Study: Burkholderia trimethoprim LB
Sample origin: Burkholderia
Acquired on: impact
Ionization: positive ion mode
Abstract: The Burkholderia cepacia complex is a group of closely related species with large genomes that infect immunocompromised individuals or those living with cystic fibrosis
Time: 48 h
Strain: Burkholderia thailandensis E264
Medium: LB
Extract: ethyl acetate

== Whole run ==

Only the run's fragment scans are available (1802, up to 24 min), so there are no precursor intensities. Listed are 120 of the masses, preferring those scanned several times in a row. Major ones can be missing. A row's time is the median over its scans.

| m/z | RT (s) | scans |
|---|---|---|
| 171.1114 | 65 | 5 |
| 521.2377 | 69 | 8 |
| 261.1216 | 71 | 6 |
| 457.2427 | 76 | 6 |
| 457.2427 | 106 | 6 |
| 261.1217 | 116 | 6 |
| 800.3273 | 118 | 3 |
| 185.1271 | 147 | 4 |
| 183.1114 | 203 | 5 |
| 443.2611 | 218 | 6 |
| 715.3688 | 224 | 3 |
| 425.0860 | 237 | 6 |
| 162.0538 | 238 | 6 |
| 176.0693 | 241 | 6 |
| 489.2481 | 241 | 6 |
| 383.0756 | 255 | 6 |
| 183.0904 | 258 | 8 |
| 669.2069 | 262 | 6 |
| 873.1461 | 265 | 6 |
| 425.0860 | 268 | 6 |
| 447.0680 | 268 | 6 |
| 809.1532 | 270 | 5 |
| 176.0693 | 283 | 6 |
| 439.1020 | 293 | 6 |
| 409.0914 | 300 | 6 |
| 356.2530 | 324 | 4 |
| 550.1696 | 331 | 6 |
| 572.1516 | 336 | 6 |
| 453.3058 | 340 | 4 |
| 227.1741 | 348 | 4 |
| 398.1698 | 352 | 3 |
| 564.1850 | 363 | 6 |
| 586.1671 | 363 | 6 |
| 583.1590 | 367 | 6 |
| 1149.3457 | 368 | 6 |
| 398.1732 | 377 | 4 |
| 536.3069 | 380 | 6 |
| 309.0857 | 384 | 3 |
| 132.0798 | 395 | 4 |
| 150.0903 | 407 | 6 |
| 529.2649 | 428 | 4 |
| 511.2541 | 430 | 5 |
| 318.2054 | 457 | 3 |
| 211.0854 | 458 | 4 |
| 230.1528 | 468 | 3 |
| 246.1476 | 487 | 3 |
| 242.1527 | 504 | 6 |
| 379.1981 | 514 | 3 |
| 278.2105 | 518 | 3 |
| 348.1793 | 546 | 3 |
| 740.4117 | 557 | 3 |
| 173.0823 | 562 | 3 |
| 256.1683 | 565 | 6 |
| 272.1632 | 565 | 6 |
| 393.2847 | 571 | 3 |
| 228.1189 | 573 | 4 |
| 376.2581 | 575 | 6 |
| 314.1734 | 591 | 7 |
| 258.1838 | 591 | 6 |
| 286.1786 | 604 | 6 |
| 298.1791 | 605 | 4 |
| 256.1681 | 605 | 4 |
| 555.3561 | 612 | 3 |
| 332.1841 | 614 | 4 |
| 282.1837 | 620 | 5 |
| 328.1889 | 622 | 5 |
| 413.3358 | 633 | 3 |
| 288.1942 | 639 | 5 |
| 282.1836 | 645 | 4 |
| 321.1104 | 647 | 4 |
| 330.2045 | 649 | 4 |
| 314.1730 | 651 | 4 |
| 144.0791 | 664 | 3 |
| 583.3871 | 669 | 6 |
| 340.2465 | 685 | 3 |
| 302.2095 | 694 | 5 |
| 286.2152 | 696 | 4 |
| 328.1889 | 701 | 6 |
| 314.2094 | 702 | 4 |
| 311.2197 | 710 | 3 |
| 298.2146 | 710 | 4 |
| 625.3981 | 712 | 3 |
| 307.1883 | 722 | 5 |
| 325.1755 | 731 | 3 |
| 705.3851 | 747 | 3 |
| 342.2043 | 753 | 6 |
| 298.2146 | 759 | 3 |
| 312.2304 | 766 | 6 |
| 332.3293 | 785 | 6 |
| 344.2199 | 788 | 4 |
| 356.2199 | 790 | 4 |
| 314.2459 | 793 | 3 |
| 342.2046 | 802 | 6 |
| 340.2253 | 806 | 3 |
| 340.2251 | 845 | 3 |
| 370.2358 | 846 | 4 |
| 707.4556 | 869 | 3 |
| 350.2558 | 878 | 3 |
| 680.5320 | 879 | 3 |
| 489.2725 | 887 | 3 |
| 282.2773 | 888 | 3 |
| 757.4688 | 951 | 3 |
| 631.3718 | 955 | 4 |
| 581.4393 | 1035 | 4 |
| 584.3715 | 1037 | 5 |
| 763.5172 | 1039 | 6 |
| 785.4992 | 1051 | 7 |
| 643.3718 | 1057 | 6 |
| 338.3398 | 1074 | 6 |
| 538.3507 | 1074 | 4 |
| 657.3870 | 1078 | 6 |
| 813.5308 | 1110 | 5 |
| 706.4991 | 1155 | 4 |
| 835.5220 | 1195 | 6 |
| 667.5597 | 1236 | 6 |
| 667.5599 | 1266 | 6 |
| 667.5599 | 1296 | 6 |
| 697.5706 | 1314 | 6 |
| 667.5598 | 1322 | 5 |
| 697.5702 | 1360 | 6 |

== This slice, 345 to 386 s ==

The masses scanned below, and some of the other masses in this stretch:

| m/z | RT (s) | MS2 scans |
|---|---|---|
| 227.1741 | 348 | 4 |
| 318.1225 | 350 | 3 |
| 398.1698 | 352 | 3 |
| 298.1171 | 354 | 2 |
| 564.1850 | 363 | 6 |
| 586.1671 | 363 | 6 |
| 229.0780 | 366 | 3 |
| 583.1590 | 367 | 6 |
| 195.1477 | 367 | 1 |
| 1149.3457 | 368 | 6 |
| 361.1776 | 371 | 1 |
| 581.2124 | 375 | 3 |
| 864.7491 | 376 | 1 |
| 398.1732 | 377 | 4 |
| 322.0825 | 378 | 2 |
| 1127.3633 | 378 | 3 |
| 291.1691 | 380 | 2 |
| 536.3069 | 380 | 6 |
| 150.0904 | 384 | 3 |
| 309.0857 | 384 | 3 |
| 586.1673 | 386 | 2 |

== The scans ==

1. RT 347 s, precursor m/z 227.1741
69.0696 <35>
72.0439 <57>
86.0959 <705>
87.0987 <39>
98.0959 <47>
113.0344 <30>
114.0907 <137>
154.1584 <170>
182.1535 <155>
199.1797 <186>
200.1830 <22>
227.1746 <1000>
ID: Composition C12H23N2O2+; not identified further. Class: Carboxylic acids and derivatives.
Peak assignments:
- 227.1746 = C12H23N2O2+ (precursor)
- 199.1797 = C11H23N2O+ (loss of CO)
- 182.1535 = C11H20NO+ (loss of CH3NO)
- 154.1584 = C10H20N+ (loss of C2H3NO2)
- 114.0907 = C6H12NO+
- 113.0344 = C4H5N2O2+
- 98.0959 = C6H12N+
- 86.0959 = C5H12N+
- 72.0439 = C3H6NO+
- 69.0696 = C5H9+

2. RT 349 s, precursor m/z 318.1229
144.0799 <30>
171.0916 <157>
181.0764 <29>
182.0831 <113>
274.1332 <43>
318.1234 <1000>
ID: Best ion formula, uncertain: C19H16N3O2+.
Peak assignments:
- 318.1234 = C19H16N3O2+ (precursor)
- 274.1332 = C18H16N3+ (loss of CO2)
- 182.0831 = C12H10N2+•
- 171.0916 = C11H11N2+
- 144.0799 = C10H10N+

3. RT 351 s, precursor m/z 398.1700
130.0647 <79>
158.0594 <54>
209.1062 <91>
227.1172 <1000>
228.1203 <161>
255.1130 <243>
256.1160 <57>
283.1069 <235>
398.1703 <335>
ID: Likely formula C21H23N3O5 ([M+H]+, ion C21H24N3O5+).
Peak assignments:
- 398.1703 = C21H24N3O5+ (precursor)
- 283.1069 = C16H15N2O3+
- 227.1172 = C14H15N2O+
- 209.1062 = C14H13N2+
- 158.0594 = C10H8NO+
- 130.0647 = C9H8N+
Structure candidates for C21H23N3O5 [M+H]+, most likely first:
- O=C(Cc1c[nH]c2ccccc12)C(=O)N1CCCC1C(=O)N1CCCC1C(=O)O (in silico) 0.21
- other 0.79

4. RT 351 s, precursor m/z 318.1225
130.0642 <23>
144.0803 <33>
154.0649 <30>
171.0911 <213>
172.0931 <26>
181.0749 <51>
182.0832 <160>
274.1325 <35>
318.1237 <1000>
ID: Best ion formula, uncertain: C19H16N3O2+.
Peak assignments:
- 318.1237 = C19H16N3O2+ (precursor)
- 274.1325 = C18H16N3+ (loss of CO2)
- 182.0832 = C12H10N2+•
- 181.0749 = C12H9N2+
- 171.0911 = C11H11N2+
- 154.0649 = C11H8N+
- 144.0803 = C10H10N+
- 130.0642 = C9H8N+

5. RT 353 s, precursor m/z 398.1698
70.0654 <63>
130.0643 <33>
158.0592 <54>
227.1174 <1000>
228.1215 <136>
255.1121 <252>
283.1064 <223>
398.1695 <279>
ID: Likely formula C21H23N3O5 ([M+H]+, ion C21H24N3O5+).
Peak assignments:
- 398.1695 = C21H24N3O5+ (precursor)
- 283.1064 = C16H15N2O3+
- 255.1121 = C15H15N2O2+
- 227.1174 = C14H15N2O+
- 158.0592 = C10H8NO+
- 70.0654 = C4H8N+
Structure candidates for C21H23N3O5 [M+H]+, most likely first:
- O=C(Cc1c[nH]c2ccccc12)C(=O)N1CCCC1C(=O)N1CCCC1C(=O)O (in silico) 0.21
- other 0.79

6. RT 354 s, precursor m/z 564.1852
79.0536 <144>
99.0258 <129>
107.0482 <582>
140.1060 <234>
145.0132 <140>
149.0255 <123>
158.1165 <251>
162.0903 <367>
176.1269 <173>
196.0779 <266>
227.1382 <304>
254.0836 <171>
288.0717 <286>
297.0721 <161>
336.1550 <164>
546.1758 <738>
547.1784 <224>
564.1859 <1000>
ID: Likely formula C23H37N3O7S3 ([M+H]+, ion C23H38N3O7S3+). Class: Peptidomimetics.
Peak assignments:
- 564.1859 = C23H38N3O7S3+ (precursor)
- 336.1550 = C17H26N3S2+
- 288.0717 = C12H18NO3S2+
- 254.0836 = C12H16NO3S+
- 227.1382 = C11H19N2O3+
- 196.0779 = C10H14NOS+
- 176.1269 = C8H18NO3+
- 162.0903 = C10H12NO+
- 158.1165 = C8H16NO2+
- 149.0255 = C5H9O3S+
- 140.1060 = C8H14NO+
- 107.0482 = C7H7O+
- 99.0258 = C5H7S+
- 79.0536 = C6H7+

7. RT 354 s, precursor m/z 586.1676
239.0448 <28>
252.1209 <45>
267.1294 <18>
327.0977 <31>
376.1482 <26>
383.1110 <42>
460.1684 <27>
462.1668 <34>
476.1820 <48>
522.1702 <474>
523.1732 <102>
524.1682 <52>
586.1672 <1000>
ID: Elutes with scan 6, and together they fit one molecule, C23H37N3O7S3, as [M+H]+ there and [M+Na]+ here. The ion is then C23H37N3NaO7S3+.

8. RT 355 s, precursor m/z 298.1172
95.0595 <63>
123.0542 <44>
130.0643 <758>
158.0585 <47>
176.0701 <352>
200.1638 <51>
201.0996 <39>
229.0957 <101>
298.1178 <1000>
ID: Best ion formula, uncertain: C16H16N3O3+.
Peak assignments:
- 298.1178 = C16H16N3O3+ (precursor)
- 229.0957 = C13H13N2O2+ (loss of C3H3NO)
- 176.0701 = C10H10NO2+
- 158.0585 = C10H8NO+
- 130.0643 = C9H8N+
- 123.0542 = C6H7N2O+
- 95.0595 = C5H7N2+

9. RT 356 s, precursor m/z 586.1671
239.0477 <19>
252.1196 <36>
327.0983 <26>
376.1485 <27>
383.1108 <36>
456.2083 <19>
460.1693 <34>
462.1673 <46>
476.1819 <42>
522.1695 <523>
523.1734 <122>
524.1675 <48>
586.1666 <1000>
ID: Elutes with scan 6, and the two masses fit one molecule, C23H37N3O7S3, as [M+H]+ there and [M+Na]+ here. That would make the ion C23H37N3NaO7S3+.

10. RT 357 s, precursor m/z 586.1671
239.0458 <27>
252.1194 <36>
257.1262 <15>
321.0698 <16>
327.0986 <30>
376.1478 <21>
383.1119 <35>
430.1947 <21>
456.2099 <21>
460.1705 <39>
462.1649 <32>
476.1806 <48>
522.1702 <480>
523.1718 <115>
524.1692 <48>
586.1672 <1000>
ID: Comes out with scan 6, and the two masses fit one molecule, C23H37N3O7S3, as [M+H]+ there and [M+Na]+ here. The ion is then C23H37N3NaO7S3+.

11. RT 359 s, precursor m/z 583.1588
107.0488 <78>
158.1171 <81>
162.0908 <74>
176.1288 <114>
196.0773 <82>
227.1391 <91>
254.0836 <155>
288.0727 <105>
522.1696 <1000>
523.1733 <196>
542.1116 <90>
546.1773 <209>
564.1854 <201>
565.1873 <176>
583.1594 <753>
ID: Low-mass fragments fit 158.1171 C8H16NO2+, 107.0488 C7H7O+.

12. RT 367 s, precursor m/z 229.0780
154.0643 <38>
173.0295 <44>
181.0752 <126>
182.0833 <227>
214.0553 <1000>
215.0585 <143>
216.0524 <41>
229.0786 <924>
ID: Likely formula C13H12N2S ([M+H]+, ion C13H13N2S+).
Peak assignments:
- 229.0786 = C13H13N2S+ (precursor)
- 214.0553 = C12H10N2S+•
- 182.0833 = C12H10N2+•
- 181.0752 = C12H9N2+ (loss of CH4S)
Structure candidates for C13H12N2S [M+H]+, most likely first:
- 1-methyl-4-methylthio-beta-carboline, CSc1cnc(C)c2[nH]c3ccccc3c12 0.41
- CSc1ccc2c(c1)[nH]c1c(C)nccc12 (in silico) 0.03
- CSc1cc2c([nH]c3ccccc32)c(C)n1 (in silico) 0.03
- other 0.53

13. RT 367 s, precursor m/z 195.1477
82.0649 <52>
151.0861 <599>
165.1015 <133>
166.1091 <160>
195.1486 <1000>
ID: Composition C11H19N2O+; not identified further.
Peak assignments:
- 195.1486 = C11H19N2O+ (precursor)
- 166.1091 = C9H14N2O+•
- 165.1015 = C9H13N2O+ (loss of C2H6)
- 151.0861 = C8H11N2O+ (loss of C3H8)
- 82.0649 = C5H8N+

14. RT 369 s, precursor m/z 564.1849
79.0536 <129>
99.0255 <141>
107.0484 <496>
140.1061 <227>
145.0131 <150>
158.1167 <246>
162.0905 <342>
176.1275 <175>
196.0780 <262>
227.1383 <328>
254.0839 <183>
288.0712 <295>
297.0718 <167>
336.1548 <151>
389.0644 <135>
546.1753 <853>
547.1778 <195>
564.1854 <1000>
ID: Likely formula C23H37N3O7S3 ([M+H]+, ion C23H38N3O7S3+). Class: Peptidomimetics.
Peak assignments:
- 564.1854 = C23H38N3O7S3+ (precursor)
- 546.1753 = C23H36N3O6S3+ (loss of H2O)
- 389.0644 = C15H21N2O4S3+
- 336.1548 = C17H26N3S2+
- 288.0712 = C12H18NO3S2+
- 254.0839 = C12H16NO3S+
- 227.1383 = C11H19N2O3+
- 196.0780 = C10H14NOS+
- 176.1275 = C8H18NO3+
- 162.0905 = C10H12NO+
- 158.1167 = C8H16NO2+
- 140.1061 = C8H14NO+
- 107.0484 = C7H7O+
- 99.0255 = C5H7S+
- 79.0536 = C6H7+

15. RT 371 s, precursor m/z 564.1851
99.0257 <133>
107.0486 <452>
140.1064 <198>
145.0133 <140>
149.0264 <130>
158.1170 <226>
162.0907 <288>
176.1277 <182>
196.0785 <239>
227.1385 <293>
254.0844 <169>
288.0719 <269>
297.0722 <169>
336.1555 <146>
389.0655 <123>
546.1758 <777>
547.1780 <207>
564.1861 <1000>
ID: Likely formula C23H37N3O7S3 ([M+H]+, ion C23H38N3O7S3+). Class: Peptidomimetics.
Peak assignments:
- 564.1861 = C23H38N3O7S3+ (precursor)
- 227.1385 = C11H19N2O3+
- 196.0785 = C10H14NOS+
- 176.1277 = C8H18NO3+
- 162.0907 = C10H12NO+
- 158.1170 = C8H16NO2+
- 149.0264 = C5H9O3S+
- 140.1064 = C8H14NO+
- 107.0486 = C7H7O+
- 99.0257 = C5H7S+

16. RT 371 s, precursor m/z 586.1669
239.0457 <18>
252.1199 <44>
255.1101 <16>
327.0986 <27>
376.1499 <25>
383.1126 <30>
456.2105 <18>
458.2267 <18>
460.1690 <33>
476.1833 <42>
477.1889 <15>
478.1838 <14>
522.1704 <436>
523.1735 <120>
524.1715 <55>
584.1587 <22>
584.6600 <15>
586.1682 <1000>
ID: This mass peaks at the same time as that of scan 6, and together they fit one molecule, C23H37N3O7S3, as [M+H]+ there and [M+Na]+ here. The ion is then C23H37N3NaO7S3+.

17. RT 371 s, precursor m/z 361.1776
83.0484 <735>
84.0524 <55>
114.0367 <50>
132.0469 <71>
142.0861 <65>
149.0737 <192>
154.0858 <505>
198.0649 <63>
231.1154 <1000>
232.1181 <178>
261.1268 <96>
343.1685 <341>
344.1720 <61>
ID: Likely formula C16H28N2O5S ([M+H]+, ion C16H29N2O5S+). Class: Fatty Acyls.
Peak assignments:
- 231.1154 = C10H19N2O2S+
- 154.0858 = C8H12NO2+
- 149.0737 = C5H13N2OS+
- 142.0861 = C7H12NO2+
- 132.0469 = C5H10NOS+
- 114.0367 = C5H8NS+
- 83.0484 = C5H7O+

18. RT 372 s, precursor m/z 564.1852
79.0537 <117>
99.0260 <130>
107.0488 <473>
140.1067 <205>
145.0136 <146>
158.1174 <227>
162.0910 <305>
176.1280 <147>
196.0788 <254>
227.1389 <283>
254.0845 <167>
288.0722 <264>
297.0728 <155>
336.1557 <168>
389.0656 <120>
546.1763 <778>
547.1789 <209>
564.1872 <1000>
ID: Losses from the precursor: H2O to 546.1763. Low-mass fragments fit 140.1067 C8H14NO+, 107.0488 C7H7O+, 79.0537 C6H7+.

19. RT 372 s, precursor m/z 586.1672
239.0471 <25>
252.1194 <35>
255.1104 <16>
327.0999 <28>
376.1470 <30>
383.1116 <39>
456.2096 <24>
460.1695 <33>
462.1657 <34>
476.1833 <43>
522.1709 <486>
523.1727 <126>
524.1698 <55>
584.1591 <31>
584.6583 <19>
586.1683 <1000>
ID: This mass peaks at the same time as that of scan 6, and together they fit one molecule, C23H37N3O7S3, as [M+H]+ there and [M+Na]+ here. That would make the ion C23H37N3NaO7S3+.

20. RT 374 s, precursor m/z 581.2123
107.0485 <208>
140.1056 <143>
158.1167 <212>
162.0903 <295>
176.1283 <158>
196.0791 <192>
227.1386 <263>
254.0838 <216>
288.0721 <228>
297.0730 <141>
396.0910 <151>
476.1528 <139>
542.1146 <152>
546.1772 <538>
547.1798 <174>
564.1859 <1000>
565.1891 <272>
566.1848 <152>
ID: Losses from the precursor: NH3 to 564.1859, H2O + NH3 to 546.1772. Low-mass fragments fit 158.1167 C8H16NO2+, 107.0485 C7H7O+.

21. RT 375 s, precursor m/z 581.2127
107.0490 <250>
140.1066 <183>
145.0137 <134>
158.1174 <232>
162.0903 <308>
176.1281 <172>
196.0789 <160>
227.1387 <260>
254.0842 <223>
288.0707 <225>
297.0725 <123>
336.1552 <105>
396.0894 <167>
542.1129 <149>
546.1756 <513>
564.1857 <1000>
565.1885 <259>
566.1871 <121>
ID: Losses from the precursor: NH3 to 564.1857, H2O + NH3 to 546.1756. Low-mass fragments fit 158.1174 C8H16NO2+, 140.1066 C8H14NO+, 107.0490 C7H7O+.

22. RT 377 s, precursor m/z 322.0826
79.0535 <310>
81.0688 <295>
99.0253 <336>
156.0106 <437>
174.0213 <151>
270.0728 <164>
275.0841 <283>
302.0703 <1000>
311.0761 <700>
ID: Low-mass fragments fit 81.0688 C6H9+, 79.0535 C6H7+.

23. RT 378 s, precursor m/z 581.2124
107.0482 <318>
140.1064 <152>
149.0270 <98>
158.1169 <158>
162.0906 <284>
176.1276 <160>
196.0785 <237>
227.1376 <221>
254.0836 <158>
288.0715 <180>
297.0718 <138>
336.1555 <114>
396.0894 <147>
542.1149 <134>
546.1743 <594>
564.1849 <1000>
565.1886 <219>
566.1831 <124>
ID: Ranked ion formulas (unconfirmed): C27H37N2O10S+ 0.11. Losses from the precursor: NH3 to 564.1849, H2O + NH3 to 546.1743. Low-mass fragments fit 158.1169 C8H16NO2+, 140.1064 C8H14NO+.

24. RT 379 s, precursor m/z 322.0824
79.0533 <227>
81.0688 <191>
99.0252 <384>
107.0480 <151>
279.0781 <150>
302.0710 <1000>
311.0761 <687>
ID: Losses from the precursor: HNCO to 279.0781. Low-mass fragments fit 81.0688 C6H9+, 79.0533 C6H7+.

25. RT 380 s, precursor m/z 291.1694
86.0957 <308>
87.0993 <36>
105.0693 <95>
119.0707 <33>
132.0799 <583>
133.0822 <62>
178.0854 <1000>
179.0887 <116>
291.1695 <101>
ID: Likely formula C16H22N2O3 ([M+H]+, ion C16H23N2O3+). Class: Carboxylic acids and derivatives.
Peak assignments:
- 291.1695 = C16H23N2O3+ (precursor)
- 178.0854 = C10H12NO2+
- 132.0799 = C9H10N+
- 105.0693 = C8H9+
- 86.0957 = C5H12N+
Structure candidates for C16H22N2O3 [M+H]+, most likely first:
- CCC(C)C(N)C(=O)N1Cc2ccccc2CC1C(=O)O 0.08
- CC(C)CC(N)C(=O)N1Cc2ccccc2CC1C(=O)O 0.08
- other 0.84

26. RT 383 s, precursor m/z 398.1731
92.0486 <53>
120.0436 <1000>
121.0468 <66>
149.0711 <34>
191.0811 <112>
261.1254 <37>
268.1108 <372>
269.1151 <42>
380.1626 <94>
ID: Likely formula C18H27N3O5S ([M+H]+, ion C18H28N3O5S+).
Peak assignments:
- 380.1626 = C18H26N3O4S+ (loss of H2O)
- 268.1108 = C12H18N3O2S+
- 191.0811 = C10H11N2O2+
- 120.0436 = C7H6NO+
- 92.0486 = C6H6N+
Structure candidates for C18H27N3O5S [M+H]+, most likely first:
- CC(C)(CO)C(O)C(=O)NCCC(=O)NCCSC(=O)c1ccccc1N (in silico) 0.13
- CC(C)(CO)C(O)C(=O)NCCC(=O)NCCSC(=O)c1ccc(N)cc1 (in silico) 0.03
- other 0.84

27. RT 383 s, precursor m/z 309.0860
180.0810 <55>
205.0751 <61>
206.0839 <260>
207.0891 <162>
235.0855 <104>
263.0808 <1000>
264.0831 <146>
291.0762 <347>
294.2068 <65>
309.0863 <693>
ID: [M+H]+ of C17H12N2O4, probably Flazin, O=C(O)c1cc2c([nH]c3ccccc32)c(-c2ccc(CO)o2)n1. Class: Harmala alkaloids.
Peak assignments:
- 309.0863 = C17H13N2O4+ (precursor)
- 263.0808 = C16H11N2O2+ (loss of CH2O2)
- 235.0855 = C15H11N2O+ (loss of C2H2O3)
- 205.0751 = C14H9N2+
Structure candidates for C17H12N2O4 [M+H]+, most likely first:
- Flazin, O=C(O)c1cc2c([nH]c3ccccc32)c(-c2ccc(CO)o2)n1 0.80
- other 0.20

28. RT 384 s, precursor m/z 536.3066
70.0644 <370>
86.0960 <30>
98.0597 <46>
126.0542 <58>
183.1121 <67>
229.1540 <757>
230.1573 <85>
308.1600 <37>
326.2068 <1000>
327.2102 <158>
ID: Likely formula C26H41N5O7 ([M+H]+, ion C26H42N5O7+). Class: Polypeptides.
Peak assignments:
- 229.1540 = C11H21N2O3+
- 183.1121 = C9H15N2O2+
- 126.0542 = C6H8NO2+
- 98.0597 = C5H8NO+
- 70.0644 = C4H8N+
Structure candidates for C26H41N5O7 [M+H]+, most likely first:
- CC(C)CC(NC(=O)C1CCCN1C(=O)C1CCCN1C(=O)C(NC(=O)C1CCC(=O)N1)C(C)C)C(=O)O (in silico) 0.08
- CCC(C)C(NC(=O)C1CCCN1C(=O)C1CCCN1C(=O)C(NC(=O)C1CCC(=O)N1)C(C)C)C(=O)O (in silico) 0.05
- other 0.87

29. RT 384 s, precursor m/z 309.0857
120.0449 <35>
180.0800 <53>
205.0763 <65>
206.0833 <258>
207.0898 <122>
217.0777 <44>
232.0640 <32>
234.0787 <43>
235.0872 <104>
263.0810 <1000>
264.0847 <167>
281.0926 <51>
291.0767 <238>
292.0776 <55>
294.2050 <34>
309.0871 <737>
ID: Likely formula C17H12N2O4 ([M+H]+, ion C17H13N2O4+). A better scan would help confirm this.
Peak assignments:
- 309.0871 = C17H13N2O4+ (precursor)
- 263.0810 = C16H11N2O2+ (loss of CH2O2)
- 207.0898 = C14H11N2+
- 206.0833 = C14H10N2+•
- 180.0800 = C13H10N+
Structure candidates for C17H12N2O4 [M+H]+, most likely first:
- Flazin, O=C(O)c1cc2c([nH]c3ccccc32)c(-c2ccc(CO)o2)n1 0.34
- Chaetominedione, O=c1[nH]c(=O)c(-c2ccc(CO)o2)c2[nH]c3ccccc3cc1-2 0.07
- O=C1c2ccncc2-c2[nH]c(=O)c3cc(CO)c(CO)cc3c21 0.05
- O=C1c2ncccc2-c2[nH]c(=O)c3cc(CO)c(CO)cc3c21 0.04
- other 0.50

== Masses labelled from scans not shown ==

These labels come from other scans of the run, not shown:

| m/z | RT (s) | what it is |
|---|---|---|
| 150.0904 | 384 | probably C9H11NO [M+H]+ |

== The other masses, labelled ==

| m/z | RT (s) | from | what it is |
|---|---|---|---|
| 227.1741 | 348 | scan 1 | C12H23N2O2+ |
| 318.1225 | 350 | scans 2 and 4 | tentatively C19H16N3O2+ |
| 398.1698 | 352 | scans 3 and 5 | probably C21H23N3O5 [M+H]+ |
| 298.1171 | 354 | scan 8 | tentatively C16H16N3O3+ |
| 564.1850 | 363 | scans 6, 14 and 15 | probably C23H37N3O7S3 [M+H]+ |
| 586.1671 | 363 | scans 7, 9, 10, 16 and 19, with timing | probably [M+Na]+ of the molecule that gives 564.1850 (C23H37N3O7S3) |
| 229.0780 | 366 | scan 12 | probably C13H12N2S [M+H]+ |
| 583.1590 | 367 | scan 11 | unknown |
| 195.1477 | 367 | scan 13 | C11H19N2O+ |
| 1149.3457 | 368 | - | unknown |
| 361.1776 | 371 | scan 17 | probably C16H28N2O5S [M+H]+ |
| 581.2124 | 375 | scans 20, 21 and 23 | unknown |
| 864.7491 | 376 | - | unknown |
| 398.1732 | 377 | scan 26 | probably C18H27N3O5S [M+H]+ |
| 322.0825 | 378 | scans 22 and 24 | unknown |
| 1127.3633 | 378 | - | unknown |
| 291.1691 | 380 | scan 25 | probably C16H22N2O3 [M+H]+ |
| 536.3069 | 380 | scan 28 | probably C26H41N5O7 [M+H]+ |
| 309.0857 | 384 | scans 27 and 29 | likely Flazin, C17H12N2O4 [M+H]+ |
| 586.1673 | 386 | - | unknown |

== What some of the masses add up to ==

- At 363 s, 2 masses probably come from one molecule, C23H37N3O7S3: 564.1850 [M+H]+ and 586.1671 [M+Na]+.